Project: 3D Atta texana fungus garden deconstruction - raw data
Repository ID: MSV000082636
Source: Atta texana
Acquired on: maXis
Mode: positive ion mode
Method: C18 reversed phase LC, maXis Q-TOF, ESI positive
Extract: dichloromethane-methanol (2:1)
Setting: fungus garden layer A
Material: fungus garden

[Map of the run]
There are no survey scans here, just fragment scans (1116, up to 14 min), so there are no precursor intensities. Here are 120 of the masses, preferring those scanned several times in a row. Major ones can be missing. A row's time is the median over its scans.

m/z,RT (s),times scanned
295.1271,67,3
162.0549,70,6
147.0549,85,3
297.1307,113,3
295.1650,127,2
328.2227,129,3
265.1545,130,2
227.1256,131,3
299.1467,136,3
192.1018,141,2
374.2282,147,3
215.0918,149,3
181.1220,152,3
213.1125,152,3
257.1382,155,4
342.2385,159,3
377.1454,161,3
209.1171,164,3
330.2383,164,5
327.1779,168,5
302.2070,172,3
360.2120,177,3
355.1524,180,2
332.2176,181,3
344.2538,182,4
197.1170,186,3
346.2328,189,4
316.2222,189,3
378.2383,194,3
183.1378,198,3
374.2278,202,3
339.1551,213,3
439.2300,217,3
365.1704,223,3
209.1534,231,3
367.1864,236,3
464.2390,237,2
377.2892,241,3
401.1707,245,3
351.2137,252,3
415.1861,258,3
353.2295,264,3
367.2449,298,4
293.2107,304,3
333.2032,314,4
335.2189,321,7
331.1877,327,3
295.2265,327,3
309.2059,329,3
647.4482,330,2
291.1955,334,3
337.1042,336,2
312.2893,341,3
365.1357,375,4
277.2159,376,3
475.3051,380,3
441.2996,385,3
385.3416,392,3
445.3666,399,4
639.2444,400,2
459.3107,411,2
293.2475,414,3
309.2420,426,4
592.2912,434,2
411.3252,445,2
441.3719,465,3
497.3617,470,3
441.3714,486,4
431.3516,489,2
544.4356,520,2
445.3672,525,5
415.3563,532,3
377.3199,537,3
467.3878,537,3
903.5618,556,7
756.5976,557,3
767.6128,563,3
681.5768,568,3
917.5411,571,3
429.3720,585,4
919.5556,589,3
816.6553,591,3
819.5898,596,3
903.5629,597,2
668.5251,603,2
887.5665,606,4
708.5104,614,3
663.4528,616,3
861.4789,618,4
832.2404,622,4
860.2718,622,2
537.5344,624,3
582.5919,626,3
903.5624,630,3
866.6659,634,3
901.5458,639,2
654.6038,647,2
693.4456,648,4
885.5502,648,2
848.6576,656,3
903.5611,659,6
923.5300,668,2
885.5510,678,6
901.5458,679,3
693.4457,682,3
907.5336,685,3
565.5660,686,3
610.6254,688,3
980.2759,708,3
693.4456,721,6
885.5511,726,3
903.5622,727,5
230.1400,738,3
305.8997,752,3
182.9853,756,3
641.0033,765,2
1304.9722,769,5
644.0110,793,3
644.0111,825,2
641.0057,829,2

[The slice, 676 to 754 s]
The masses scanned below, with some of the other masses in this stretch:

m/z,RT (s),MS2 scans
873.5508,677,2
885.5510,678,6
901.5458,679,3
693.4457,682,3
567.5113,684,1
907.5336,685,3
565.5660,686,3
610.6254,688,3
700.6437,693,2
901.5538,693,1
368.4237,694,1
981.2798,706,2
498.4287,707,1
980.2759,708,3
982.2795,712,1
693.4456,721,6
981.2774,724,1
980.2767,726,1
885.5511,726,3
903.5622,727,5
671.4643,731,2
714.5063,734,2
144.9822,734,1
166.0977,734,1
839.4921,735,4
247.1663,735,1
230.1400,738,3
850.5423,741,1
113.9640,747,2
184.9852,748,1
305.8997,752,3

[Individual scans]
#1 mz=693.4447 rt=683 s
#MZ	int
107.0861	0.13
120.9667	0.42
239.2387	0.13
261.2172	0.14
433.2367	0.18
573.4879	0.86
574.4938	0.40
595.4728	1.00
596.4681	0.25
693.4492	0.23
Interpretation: The ion is C37H67NaO8P+. This scan alone may not settle the call.

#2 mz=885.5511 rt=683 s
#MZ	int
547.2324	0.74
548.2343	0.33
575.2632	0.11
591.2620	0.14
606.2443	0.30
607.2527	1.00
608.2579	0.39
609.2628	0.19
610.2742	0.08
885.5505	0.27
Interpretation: Ion C55H73N4O6+, likely [M+H]+ of C55H72N4O6; structure open. Class: Tetrapyrroles and derivatives.
Peak formulas, by exact mass: 885.5505: C55H73N4O6+ (precursor); 607.2527: C35H35N4O6+; 606.2443: C35H34N4O6+•; 591.2620: C35H35N4O5+; 575.2632: C35H35N4O4+; 547.2324: C33H31N4O4+

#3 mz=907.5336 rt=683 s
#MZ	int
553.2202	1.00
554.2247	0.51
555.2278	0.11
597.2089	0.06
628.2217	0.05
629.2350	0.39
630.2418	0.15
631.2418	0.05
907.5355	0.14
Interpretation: Tentative composition C55H72N4NaO6+.
Chance of each structure for C55H72N4O6 [M+Na]+: Pheophytin-b, C=Cc1c(C)c2cc3nc(c4c5[nH]c(cc6nc(cc1[nH]2)C(C=O)=C6CC)c(C)c5C(=O)C4C(=O)OC)C(CCC(=O)OCC=C(C)CCCC(C)CCCC(C)CCCC(C)C)C3C, p=13%; other, p=87%
Peak formulas, by exact mass: 907.5355: C55H72N4NaO6+ (precursor); 630.2418: C35H35N4NaO6+•; 629.2350: C35H34N4NaO6+; 597.2089: C34H30N4NaO5+; 554.2247: C30H33N3NaO6+

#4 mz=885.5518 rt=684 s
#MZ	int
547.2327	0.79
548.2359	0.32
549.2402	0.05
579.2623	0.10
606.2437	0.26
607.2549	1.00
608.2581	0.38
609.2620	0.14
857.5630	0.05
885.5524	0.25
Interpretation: Ion C55H73N4O6+, likely [M+H]+ of C55H72N4O6; structure open. Class: Tetrapyrroles and derivatives.
Peak formulas, by exact mass: 885.5524: C55H73N4O6+ (precursor); 607.2549: C35H35N4O6+; 606.2437: C35H34N4O6+•; 579.2623: C34H35N4O5+; 547.2327: C33H31N4O4+

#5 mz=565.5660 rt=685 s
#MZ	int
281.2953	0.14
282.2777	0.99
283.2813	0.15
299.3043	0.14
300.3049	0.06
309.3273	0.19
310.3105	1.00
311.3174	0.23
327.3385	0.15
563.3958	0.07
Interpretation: Likely N-[2-(hexadecanoylamino)ethyl]octadecanamide, CCCCCCCCCCCCCCCCCC(=O)NCCNC(=O)CCCCCCCCCCCCCCC or a close isomer (C36H72N2O2, [M+H]+). Class: Fatty Acyls.
Peak formulas, by exact mass: 310.3105: C20H40NO+; 309.3273: C20H41N2+; 299.3043: C18H39N2O+; 282.2777: C18H36NO+; 281.2953: C18H37N2+

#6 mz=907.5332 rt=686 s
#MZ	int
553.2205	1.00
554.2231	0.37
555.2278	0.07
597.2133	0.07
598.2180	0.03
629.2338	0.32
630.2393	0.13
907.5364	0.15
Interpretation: Tentative composition C55H72N4NaO6+.
Chance of each structure for C55H72N4O6 [M+Na]+: Pheophytin-b, C=Cc1c(C)c2cc3nc(c4c5[nH]c(cc6nc(cc1[nH]2)C(C=O)=C6CC)c(C)c5C(=O)C4C(=O)OC)C(CCC(=O)OCC=C(C)CCCC(C)CCCC(C)CCCC(C)C)C3C, p=13%; other, p=87%
Peak formulas, by exact mass: 907.5364: C55H72N4NaO6+ (precursor); 629.2338: C35H34N4NaO6+; 597.2133: C34H30N4NaO5+

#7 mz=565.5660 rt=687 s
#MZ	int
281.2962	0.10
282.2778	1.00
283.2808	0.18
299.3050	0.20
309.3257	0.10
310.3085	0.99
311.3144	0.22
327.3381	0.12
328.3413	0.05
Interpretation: Likely N-[2-(hexadecanoylamino)ethyl]octadecanamide, CCCCCCCCCCCCCCCCCC(=O)NCCNC(=O)CCCCCCCCCCCCCCC or a close isomer (C36H72N2O2, [M+H]+). Class: Fatty Acyls.
Peak formulas, by exact mass: 327.3381: C20H43N2O+; 309.3257: C20H41N2+; 299.3050: C18H39N2O+; 282.2778: C18H36NO+; 281.2962: C18H37N2+

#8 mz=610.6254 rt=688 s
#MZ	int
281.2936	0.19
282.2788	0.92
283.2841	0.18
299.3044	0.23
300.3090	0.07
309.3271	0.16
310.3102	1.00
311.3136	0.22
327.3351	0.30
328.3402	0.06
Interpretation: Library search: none. Tentative formulas, best first: C38H80N3O2+, score 0.11.

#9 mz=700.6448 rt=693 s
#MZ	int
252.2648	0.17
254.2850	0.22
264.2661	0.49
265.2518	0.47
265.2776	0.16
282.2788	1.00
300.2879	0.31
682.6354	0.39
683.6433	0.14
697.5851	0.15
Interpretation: The ion is C42H86NO6+. Class: Sphingolipids.
Peak formulas, by exact mass: 682.6354: C42H84NO5+ (loss of H2O); 300.2879: C18H38NO2+; 282.2788: C18H36NO+; 265.2518: C18H33O+; 254.2850: C17H36N+

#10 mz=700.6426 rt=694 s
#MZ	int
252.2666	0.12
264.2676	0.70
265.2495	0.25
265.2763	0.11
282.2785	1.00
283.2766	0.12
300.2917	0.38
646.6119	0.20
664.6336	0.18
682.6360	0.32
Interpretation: Ion C42H86NO6+, likely [M+H]+ of C42H85NO6; structure open. Class: Sphingolipids.
Peak formulas, by exact mass: 682.6360: C42H84NO5+ (loss of H2O); 646.6119: C42H80NO3+ (loss of 3 H2O); 282.2785: C18H36NO+; 264.2676: C18H34N+

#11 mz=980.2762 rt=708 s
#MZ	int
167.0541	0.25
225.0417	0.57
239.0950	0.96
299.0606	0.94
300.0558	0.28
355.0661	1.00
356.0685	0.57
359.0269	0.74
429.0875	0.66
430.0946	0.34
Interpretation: Reads as siloxane background ion.

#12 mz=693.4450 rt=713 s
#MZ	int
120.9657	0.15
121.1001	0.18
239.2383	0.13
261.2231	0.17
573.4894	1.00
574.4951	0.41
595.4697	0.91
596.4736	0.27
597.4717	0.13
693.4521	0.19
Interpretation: Tentative composition C37H67NaO8P+. This scan alone may not settle the call.

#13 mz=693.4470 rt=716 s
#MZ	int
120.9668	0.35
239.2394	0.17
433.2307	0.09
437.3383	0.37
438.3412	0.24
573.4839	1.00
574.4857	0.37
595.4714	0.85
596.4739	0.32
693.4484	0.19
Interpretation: Ion C37H67NaO8P+, likely [M+Na]+ of C37H67O8P; structure open. Class: Glycerophospholipids.
Peak formulas, by exact mass: 693.4484: C37H67NaO8P+ (precursor); 595.4714: C37H64NaO4+ (loss of H3PO4); 573.4839: C35H66NaO4+ (loss of C2HO4P); 433.2307: C19H39NaO7P+

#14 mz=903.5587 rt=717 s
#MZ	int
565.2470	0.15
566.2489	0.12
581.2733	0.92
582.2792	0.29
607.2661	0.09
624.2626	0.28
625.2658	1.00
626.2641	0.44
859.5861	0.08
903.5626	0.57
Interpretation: Tentative composition C55H75N4O7+.
Chance of each structure for C55H74N4O7 [M+H]+: CCC1=C(C)C2=NC1=CC1=C(C)C3=C(O)C(O)(C(=O)OC)C(=C4NC(=CC5=NC(=C2)C(C(C)=O)=C5C)C(C)C4CCC(=O)OCC=C(C)CCCC(C)CCCC(C)CCCC(C)C)C3=N1, p=16%; C=Cc1c(C)c2cc3nc(c4c5nc(cc6[nH]c(cc1[nH]2)c(C)c6CC)C(C)=C5C(=O)OC4(O)C(=O)OC)C(CCC(=O)OCC=C(C)CCCC(C)CCCC(C)CCCC(C)C)C3C, p=9%; other, p=75%
Peak formulas, by exact mass: 903.5626: C55H75N4O7+ (precursor); 625.2658: C35H37N4O7+; 607.2661: C38H39O7+; 581.2733: C34H37N4O5+; 566.2489: C33H34N4O5+•; 565.2470: C33H33N4O5+

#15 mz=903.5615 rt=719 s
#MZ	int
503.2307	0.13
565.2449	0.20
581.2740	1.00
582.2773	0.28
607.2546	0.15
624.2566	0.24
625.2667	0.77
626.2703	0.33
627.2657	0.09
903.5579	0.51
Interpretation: Tentative composition C55H75N4O7+.
Chance of each structure for C55H74N4O7 [M+H]+: CCC1=C(C)C2=NC1=CC1=C(C)C3=C(O)C(O)(C(=O)OC)C(=C4NC(=CC5=NC(=C2)C(C(C)=O)=C5C)C(C)C4CCC(=O)OCC=C(C)CCCC(C)CCCC(C)CCCC(C)C)C3=N1, p=16%; C=Cc1c(C)c2cc3nc(c4c5nc(cc6[nH]c(cc1[nH]2)c(C)c6CC)C(C)=C5C(=O)OC4(O)C(=O)OC)C(CCC(=O)OCC=C(C)CCCC(C)CCCC(C)CCCC(C)C)C3C, p=9%; other, p=75%
Peak formulas, by exact mass: 903.5579: C55H75N4O7+ (precursor); 625.2667: C35H37N4O7+; 624.2566: C35H36N4O7+•; 607.2546: C35H35N4O6+; 581.2740: C34H37N4O5+; 565.2449: C33H33N4O5+

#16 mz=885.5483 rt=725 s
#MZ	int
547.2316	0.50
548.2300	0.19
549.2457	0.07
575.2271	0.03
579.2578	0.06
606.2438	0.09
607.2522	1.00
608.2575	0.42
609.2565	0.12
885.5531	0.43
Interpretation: Ion C55H73N4O6+, likely [M+H]+ of C55H72N4O6; structure open. Class: Tetrapyrroles and derivatives.
Peak formulas, by exact mass: 885.5531: C55H73N4O6+ (precursor); 607.2522: C35H35N4O6+; 579.2578: C34H35N4O5+; 548.2300: C34H32N2O5+•; 547.2316: C33H31N4O4+

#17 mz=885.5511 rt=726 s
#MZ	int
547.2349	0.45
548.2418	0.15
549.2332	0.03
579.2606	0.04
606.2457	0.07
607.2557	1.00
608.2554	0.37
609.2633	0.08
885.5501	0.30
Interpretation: Ion C55H73N4O6+, likely [M+H]+ of C55H72N4O6; structure open. Class: Tetrapyrroles and derivatives.
Peak formulas, by exact mass: 885.5501: C55H73N4O6+ (precursor); 607.2557: C35H35N4O6+; 579.2606: C34H35N4O5+; 548.2418: C35H34NO5+; 547.2349: C33H31N4O4+

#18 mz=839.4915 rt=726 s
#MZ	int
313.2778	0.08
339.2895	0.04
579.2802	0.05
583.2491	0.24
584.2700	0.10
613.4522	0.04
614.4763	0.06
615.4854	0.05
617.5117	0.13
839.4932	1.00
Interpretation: Tentative composition C46H72NaO12+.
Peak formulas, by exact mass: 839.4932: C46H72NaO12+ (precursor); 615.4854: C35H67O8+; 613.4522: C31H65O11+; 583.2491: C30H40NaO10+; 579.2802: C30H43O11+; 339.2895: C21H39O3+

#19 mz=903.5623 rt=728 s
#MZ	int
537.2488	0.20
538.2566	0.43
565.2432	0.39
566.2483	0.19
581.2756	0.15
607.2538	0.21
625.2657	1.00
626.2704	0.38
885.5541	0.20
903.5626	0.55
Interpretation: Tentative composition C55H75N4O7+. Another ion of the same compound would help confirm this.
Peak formulas, by exact mass: 903.5626: C55H75N4O7+ (precursor); 885.5541: C55H73N4O6+ (loss of H2O); 625.2657: C35H37N4O7+; 607.2538: C35H35N4O6+; 581.2756: C34H37N4O5+; 565.2432: C33H33N4O5+; 537.2488: C32H33N4O4+

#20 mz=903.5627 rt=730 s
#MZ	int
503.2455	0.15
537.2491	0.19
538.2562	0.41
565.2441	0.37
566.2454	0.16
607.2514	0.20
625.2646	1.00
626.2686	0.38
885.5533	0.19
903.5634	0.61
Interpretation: [M+H]+ of C55H74N4O7; a weak lead is C=Cc1c(C)c2cc3nc(c4c5nc(cc6[nH]c(cc1[nH]2)c(C)c6CC)C(C)=C5C(=O)OC4(O)C(=O)OC)C(CCC(=O)OCC=C(C)CCCC(C)CCCC(C)CCCC(C)C)C3C or something close to it. This scan alone may not settle the call.
Peak formulas, by exact mass: 903.5634: C55H75N4O7+ (precursor); 885.5533: C55H73N4O6+ (loss of H2O); 625.2646: C35H37N4O7+; 607.2514: C35H35N4O6+; 565.2441: C33H33N4O5+; 537.2491: C32H33N4O4+

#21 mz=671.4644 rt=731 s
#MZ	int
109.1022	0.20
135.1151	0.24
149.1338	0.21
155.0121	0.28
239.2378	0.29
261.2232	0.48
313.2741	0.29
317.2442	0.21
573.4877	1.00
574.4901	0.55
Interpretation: The ion is C37H68O8P+. Another ion of the same compound would help confirm this.

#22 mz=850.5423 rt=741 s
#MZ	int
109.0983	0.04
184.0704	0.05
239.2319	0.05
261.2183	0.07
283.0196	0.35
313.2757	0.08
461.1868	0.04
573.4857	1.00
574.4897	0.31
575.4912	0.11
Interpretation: Fragments are those of a phosphatidylinositol. Mass fits PI 34:3, C43H77O13P, as [M+NH4]+.
Peak formulas, by exact mass: 573.4857: C37H65O4+; 283.0196: C8H12O9P+

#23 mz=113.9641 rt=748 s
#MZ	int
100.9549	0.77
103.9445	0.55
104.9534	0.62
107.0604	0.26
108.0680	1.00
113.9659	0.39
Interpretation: Reads as inorganic or metal-containing ion. This scan alone may not settle the call.

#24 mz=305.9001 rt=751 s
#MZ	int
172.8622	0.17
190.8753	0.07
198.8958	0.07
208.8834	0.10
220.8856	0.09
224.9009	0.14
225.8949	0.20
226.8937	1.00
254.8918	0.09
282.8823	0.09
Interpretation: Reads as inorganic or metal-containing ion.

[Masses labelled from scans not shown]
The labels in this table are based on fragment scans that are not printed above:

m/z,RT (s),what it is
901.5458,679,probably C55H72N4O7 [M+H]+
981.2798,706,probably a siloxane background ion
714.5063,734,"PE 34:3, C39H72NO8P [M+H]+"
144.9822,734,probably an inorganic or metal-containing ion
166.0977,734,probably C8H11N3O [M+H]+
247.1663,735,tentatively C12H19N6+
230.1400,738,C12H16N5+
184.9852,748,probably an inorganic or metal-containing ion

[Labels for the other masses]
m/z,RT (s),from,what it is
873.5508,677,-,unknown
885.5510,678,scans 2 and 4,probably C55H72N4O6 [M+H]+
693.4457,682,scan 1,probably C37H67NaO8P+
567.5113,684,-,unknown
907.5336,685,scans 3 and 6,tentatively C55H72N4NaO6+
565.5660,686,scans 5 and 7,"likely N-[2-(hexadecanoylamino)ethyl]octadecanamide or an isomer, C36H72N2O2 [M+H]+, usually a lab contaminant"
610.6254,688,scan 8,unknown
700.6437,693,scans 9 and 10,probably C42H85NO6 [M+H]+
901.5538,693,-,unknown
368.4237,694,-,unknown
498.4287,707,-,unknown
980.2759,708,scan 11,probably a siloxane background ion
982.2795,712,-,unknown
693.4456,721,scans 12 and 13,probably C37H67O8P [M+Na]+
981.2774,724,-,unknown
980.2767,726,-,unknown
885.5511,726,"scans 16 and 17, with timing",probably [M+H-H2O]+ of the molecule that gives 903.5622 (C55H74N4O7)
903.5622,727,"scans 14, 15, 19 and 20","tentatively C=Cc1c(C)c2cc3nc(c4c5nc(cc6[nH]c(cc1[nH]2)c(C)c6CC)C(C)=C5C(=O)OC4(O)C(=O)OC)C(CCC(=O)OCC=C(C)CCCC(C)CCCC(C)CCCC(C)C)C3C or an isomer, C55H74N4O7 [M+H]+"
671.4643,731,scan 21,probably C37H68O8P+
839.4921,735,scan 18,tentatively C46H72NaO12+
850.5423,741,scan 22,"PI 34:3, C43H77O13P [M+NH4]+"
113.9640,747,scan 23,probably an inorganic or metal-containing ion
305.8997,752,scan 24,probably an inorganic or metal-containing ion

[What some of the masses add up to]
- At 727 s, 2 masses probably come from one molecule, tentatively C=Cc1c(C)c2cc3nc(c4c5nc(cc6[nH]c(cc1[nH]2)c(C)c6CC)C(C)=C5C(=O)OC4(O)C(=O)OC)C(CCC(=O)OCC=C(C)CCCC(C)CCCC(C)CCCC(C)C)C3C or an isomer (C55H74N4O7): 903.5622 [M+H]+ and 885.5511 [M+H-H2O]+.